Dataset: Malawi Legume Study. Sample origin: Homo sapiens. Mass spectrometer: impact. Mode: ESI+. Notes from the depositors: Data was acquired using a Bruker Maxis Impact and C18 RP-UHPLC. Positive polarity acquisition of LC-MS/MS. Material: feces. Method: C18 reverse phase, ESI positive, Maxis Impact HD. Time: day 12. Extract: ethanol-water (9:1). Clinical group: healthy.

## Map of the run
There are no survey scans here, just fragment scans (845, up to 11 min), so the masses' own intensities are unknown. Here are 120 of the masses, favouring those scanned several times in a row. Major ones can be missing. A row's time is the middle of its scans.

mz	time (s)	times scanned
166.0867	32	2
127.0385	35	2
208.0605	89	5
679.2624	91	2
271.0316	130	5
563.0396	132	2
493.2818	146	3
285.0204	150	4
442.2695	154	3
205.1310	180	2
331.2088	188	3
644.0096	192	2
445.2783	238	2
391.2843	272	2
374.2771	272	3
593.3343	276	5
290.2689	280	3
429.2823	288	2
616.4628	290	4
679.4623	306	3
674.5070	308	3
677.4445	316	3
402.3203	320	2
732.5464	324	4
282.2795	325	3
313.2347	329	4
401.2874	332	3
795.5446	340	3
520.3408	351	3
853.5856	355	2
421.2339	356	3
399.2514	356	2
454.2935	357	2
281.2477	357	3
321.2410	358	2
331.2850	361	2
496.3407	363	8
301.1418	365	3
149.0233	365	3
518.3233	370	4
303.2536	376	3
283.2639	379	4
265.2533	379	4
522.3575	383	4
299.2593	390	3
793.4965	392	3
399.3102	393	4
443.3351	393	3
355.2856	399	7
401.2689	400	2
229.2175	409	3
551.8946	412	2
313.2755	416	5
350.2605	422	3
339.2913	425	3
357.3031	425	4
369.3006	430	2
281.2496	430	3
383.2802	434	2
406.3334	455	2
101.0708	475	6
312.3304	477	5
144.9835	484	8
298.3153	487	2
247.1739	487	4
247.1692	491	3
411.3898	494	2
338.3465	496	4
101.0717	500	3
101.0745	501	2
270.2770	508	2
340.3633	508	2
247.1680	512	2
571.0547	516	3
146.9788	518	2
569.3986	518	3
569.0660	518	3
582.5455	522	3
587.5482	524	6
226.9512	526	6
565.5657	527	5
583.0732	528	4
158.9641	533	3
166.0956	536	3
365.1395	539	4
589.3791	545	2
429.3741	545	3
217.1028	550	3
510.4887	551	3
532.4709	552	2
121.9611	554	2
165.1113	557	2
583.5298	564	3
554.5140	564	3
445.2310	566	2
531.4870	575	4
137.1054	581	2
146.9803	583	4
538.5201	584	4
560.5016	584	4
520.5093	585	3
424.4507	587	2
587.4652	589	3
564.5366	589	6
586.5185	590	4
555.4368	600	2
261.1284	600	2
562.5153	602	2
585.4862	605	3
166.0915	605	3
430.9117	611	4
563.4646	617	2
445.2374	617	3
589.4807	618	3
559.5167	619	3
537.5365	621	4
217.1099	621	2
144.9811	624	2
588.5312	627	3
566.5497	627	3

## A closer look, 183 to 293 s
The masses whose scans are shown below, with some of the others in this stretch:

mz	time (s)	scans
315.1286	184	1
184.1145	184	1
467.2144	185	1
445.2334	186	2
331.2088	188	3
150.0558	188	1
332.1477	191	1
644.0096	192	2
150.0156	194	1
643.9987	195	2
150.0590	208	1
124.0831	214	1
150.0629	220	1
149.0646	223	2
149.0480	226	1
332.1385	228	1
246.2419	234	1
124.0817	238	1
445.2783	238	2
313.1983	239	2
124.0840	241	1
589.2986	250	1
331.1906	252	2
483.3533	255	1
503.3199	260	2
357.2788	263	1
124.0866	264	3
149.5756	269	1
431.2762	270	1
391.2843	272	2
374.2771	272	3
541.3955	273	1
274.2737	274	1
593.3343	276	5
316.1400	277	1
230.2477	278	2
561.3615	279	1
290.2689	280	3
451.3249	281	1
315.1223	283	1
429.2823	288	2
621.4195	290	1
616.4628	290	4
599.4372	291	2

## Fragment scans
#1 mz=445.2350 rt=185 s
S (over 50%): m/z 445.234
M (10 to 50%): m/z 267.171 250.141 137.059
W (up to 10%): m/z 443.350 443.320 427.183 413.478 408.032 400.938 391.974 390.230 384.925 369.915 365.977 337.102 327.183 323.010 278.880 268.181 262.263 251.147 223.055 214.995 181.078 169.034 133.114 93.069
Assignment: Best ion formula, uncertain: C24H33N2O6+.

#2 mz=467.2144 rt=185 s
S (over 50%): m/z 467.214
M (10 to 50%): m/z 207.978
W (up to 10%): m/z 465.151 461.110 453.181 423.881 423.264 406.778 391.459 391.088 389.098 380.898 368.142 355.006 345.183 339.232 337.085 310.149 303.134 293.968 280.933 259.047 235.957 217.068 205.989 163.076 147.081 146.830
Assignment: Best ion formula, uncertain: C24H32N2NaO6+. This ion alone may not settle the call.

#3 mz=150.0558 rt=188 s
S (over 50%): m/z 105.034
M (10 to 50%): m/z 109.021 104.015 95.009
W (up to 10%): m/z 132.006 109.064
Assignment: Mass differences fit CH3NO to 105.034. Tentative formulas, best first: C8H8NO2+ 0.42. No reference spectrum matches.

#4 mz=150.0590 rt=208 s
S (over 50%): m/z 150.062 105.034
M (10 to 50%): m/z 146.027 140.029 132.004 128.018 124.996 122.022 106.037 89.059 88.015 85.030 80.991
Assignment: Low-mass fragments fit 89.059 C4H9O2+. Formula: undetermined. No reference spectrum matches.

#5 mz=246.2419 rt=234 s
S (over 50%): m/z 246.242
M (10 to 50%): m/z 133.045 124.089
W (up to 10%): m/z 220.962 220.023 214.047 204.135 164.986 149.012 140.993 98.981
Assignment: Best ion formula, uncertain: C14H32NO2+. A better scan would help confirm this.

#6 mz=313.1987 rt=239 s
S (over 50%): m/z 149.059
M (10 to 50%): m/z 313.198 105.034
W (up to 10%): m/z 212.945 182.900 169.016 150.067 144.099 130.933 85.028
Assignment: Best ion formula, uncertain: C17H29O5+. A better scan would help confirm this. (p = 0.82).
Chance of each structure for C17H28O5 [M+H]+: 0.18 Arteether, CCOC1OC2OC3(C)CCC4C(C)CCC(C1C)C24OO3; 0.03 7-O-methylkoninginin D, CCCCCCC(O)C1CC(OC)C2=C(O1)C(O)CCC2=O; 0.79 not listed
Annotated peaks: 313.198 C17H29O5+ (precursor); 149.059 C9H9O2+; 105.034 C7H5O+

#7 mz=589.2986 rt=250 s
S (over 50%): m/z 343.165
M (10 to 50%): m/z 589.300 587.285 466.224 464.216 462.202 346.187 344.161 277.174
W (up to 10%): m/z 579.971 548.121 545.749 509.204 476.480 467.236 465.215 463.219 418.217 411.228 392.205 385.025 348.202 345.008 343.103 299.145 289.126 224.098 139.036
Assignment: Ion C33H41N4O6+, likely [M+H]+ of C33H40N4O6; structure open. A better scan would help confirm this. (p = 0.73).
Chance of each structure for C33H40N4O6 [M+H]+: 0.31 C=CC1=C(C)C(CC2=NC(=Cc3[nH]c(CC4NC(=O)C(C)=C4CC)c(C)c3CCC(=O)O)C(CCC(=O)O)=C2C)NC1=O; 0.03 C=CC1=C(C)C(=O)NC1CC1=NC(=Cc2[nH]c(CC3NC(=O)C(CC)=C3C)c(C)c2CCC(=O)O)C(CCC(=O)O)=C1C; 0.66 not listed
Annotated peaks: 589.300 C33H41N4O6+ (precursor); 467.236 C30H31N2O3+ loss of C3H10N2O3; 466.224 C27H32NO6+ loss of C6H9N3; 464.216 C26H30N3O5+ loss of C7H11NO; 462.202 C26H28N3O5+ loss of C7H13NO; 418.217 C30H28NO+; 411.228 C24H31N2O4+ loss of C9H10N2O2; 392.205 C21H30NO6+ loss of C12H11N3; 344.161 C18H22N3O4+; 343.165 C19H23N2O4+; 343.103 C16H15N4O5+; 299.145 C22H19O+; 277.174 C12H25N2O5+

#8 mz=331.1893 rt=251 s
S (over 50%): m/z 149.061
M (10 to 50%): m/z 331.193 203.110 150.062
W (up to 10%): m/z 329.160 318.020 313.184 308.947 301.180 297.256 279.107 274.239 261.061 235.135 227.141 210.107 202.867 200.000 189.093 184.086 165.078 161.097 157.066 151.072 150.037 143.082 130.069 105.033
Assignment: The ion is C20H27O4+. A better scan would help confirm this. (p = 0.92).
Annotated peaks: 331.193 C20H27O4+ (precursor); 149.061 C9H9O2+ loss of C11H18O2; 105.033 C7H5O+

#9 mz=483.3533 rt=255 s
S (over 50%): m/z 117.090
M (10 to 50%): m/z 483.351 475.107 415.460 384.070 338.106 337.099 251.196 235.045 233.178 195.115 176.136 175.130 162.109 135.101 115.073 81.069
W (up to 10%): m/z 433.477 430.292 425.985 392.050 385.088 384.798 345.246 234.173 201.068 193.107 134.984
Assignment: [M+H]+ of C24H50O9, probably PPG (8), CC(O)COC(C)COC(C)COC(C)COC(C)COC(C)COC(C)COC(C)CO. Much of the strong signal is not assigned to this ion.

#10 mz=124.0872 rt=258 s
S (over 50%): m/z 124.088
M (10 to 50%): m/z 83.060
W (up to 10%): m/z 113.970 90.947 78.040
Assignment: The ion is C6H10N3+.

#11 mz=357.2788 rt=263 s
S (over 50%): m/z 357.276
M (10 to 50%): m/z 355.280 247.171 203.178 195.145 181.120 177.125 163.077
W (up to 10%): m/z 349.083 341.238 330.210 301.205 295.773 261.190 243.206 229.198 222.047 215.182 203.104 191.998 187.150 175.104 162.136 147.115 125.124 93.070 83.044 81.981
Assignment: Best ion formula, uncertain: C24H37O2+. A better scan would help confirm this.

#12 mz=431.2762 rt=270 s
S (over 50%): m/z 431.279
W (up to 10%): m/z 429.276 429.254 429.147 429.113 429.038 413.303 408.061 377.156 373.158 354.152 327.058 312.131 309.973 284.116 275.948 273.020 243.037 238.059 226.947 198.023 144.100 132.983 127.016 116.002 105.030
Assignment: Best ion formula, uncertain: C24H40NaO5+. A better scan would help confirm this.

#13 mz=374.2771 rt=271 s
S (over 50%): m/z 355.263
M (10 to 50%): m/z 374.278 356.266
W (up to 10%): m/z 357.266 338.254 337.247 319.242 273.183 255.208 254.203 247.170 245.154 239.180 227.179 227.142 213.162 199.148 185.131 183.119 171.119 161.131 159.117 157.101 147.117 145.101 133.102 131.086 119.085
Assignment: Low-mass fragments fit 159.117 C12H15+, 145.101 C11H13+. Formula: undetermined. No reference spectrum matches.

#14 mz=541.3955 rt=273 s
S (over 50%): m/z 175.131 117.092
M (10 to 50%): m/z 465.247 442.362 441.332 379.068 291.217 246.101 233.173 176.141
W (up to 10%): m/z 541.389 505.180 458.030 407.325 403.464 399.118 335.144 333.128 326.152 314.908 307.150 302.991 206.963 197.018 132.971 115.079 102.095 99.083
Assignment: [M+H]+ of C27H56O10, probably PPG (9), CC(O)COC(C)COC(C)COC(C)COC(C)COC(C)COC(C)COC(C)COC(C)CO. (p = 0.88). Likely class: Organooxygen compounds.
Chance of each structure for C27H56O10 [M+H]+: 0.88 PPG (9), CC(O)COC(C)COC(C)COC(C)COC(C)COC(C)COC(C)COC(C)COC(C)CO; 0.12 not listed
Annotated peaks: 541.389 C27H57O10+ (precursor); 291.217 C15H31O5+; 233.173 C12H25O4+; 117.092 C6H13O2+

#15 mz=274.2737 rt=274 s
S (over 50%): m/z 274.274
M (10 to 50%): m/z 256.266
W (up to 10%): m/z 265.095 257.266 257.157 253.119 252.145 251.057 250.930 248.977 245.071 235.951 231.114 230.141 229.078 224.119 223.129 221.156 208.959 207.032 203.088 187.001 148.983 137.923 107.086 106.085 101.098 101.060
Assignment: Best ion formula, uncertain: C16H36NO2+.

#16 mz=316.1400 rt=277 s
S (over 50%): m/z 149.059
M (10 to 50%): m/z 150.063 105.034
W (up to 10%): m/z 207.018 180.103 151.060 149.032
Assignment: Tentative formulas, best first: C14H22NO7+ 0.46. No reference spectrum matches.

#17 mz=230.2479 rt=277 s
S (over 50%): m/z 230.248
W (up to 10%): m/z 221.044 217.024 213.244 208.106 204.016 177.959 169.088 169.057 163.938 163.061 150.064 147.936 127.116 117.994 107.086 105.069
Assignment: Best ion formula, uncertain: C14H32NO+.

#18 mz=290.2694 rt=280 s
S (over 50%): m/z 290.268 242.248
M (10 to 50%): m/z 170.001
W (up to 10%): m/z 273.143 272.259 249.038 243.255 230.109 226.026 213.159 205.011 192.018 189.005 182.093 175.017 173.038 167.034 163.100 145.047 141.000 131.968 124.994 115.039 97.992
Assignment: Best ion formula, uncertain: C16H36NO3+. (p = 0.66).
Annotated peaks: 290.268 C16H36NO3+ (precursor); 272.259 C16H34NO2+ loss of H2O; 242.248 C15H32NO+ loss of CH4O2

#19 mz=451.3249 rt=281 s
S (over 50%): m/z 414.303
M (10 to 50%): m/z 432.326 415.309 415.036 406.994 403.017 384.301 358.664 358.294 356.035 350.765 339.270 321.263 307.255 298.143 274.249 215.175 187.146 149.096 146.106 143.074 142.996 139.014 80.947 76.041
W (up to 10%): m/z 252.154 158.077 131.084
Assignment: Likely Glycoursodeoxycholic acid, CC(CCC(=O)NCC(=O)O)C1CCC2C3C(O)CC4CC(O)CCC4(C)C3CCC12C or a close isomer (C26H43NO5, [M+H]+). (p = 0.88) Likely class: Steroids and steroid derivatives. What was isolated is the M+1 isotope of that ion.

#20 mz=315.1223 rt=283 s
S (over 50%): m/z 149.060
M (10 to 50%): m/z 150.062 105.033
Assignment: Ion C18H19O5+, likely [M+H]+ of C18H18O5; structure open. A better scan would help confirm this. (p = 0.81).
Chance of each structure for C18H18O5 [M+H]+: 0.28 Diethylene glycol dibenzoate, O=C(OCCOCCOC(=O)c1ccccc1)c1ccccc1; 0.72 not listed
Annotated peaks: 149.060 C9H9O2+ loss of C9H10O3; 105.033 C7H5O+

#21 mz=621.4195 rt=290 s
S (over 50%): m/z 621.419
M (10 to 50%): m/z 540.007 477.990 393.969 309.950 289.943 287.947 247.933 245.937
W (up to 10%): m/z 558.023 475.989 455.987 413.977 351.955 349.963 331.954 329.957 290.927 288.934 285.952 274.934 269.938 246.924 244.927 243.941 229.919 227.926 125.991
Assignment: The ion is C30H62NaO11+. This ion alone may not settle the call. Much of the strong signal is not assigned to this ion.

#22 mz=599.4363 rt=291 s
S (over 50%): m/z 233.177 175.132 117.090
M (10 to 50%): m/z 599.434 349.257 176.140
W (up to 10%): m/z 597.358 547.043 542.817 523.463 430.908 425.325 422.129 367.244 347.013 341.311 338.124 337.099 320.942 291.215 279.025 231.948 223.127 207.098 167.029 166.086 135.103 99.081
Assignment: [M+H]+ of C30H62O11; best candidate, uncertain: PPG (10), CC(O)COC(C)COC(C)COC(C)COC(C)COC(C)COC(C)COC(C)COC(C)COC(C)CO. (p = 0.53). Likely class: Organooxygen compounds.
Chance of each structure for C30H62O11 [M+H]+: 0.53 PPG (10), CC(O)COC(C)COC(C)COC(C)COC(C)COC(C)COC(C)COC(C)COC(C)COC(C)CO; 0.19 CC(O)COC(C)COC(C)COC(C)COC(C)COCC(C)OCC(C)OCC(C)OCC(C)OCC(C)O; 0.28 not listed
Annotated peaks: 599.434 C30H63O11+ (precursor); 349.257 C18H37O6+; 291.215 C15H31O5+; 175.132 C9H19O3+; 135.103 C6H15O3+; 117.090 C6H13O2+; 99.081 C6H11O+

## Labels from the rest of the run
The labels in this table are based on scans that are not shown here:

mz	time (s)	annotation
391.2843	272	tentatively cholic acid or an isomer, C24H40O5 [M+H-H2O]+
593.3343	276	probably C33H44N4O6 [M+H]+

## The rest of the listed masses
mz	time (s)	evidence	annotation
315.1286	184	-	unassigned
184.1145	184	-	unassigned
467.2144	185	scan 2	tentatively C24H32N2NaO6+
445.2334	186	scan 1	tentatively C24H33N2O6+
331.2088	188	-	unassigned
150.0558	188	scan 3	unassigned
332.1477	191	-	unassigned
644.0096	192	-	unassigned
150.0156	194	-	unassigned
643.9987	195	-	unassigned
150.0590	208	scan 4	unassigned
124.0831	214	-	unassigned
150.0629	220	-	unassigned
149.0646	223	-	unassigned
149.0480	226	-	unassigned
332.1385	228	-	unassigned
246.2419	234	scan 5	tentatively C14H32NO2+
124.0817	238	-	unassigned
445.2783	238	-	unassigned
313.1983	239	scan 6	tentatively C17H29O5+
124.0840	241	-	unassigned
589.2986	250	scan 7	probably C33H40N4O6 [M+H]+
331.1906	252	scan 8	probably C20H27O4+
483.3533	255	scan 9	likely PPG (8), C24H50O9 [M+H]+ (the spectrum may be mixed), usually a lab contaminant
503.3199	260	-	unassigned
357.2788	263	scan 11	tentatively C24H37O2+
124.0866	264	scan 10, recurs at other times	probably C6H10N3+ (perhaps background, or a peak's tail)
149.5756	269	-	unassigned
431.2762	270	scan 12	tentatively C24H40NaO5+
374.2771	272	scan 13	unassigned
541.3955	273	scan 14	likely PPG (9), C27H56O10 [M+H]+, usually a lab contaminant
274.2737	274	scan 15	tentatively C16H36NO2+
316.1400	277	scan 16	unassigned
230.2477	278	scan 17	tentatively C14H32NO+
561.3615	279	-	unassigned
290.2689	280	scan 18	tentatively C16H36NO3+
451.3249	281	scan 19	perhaps an isotope peak of C26H44NO5+
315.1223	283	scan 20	probably C18H18O5 [M+H]+
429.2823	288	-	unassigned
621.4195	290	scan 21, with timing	probably [M+Na]+ of the molecule that gives 599.4372 (tentatively PPG (10)), usually a lab contaminant
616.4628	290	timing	probably [M+NH4]+ of the molecule that gives 599.4372 (tentatively PPG (10)), usually a lab contaminant
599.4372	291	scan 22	tentatively PPG (10), C30H62O11 [M+H]+, usually a lab contaminant

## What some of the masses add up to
- At 291 s, 3 masses probably come from one molecule, tentatively PPG (10) (C30H62O11), usually a lab contaminant: 599.4372 [M+H]+, 621.4195 [M+Na]+ and 616.4628 [M+NH4]+.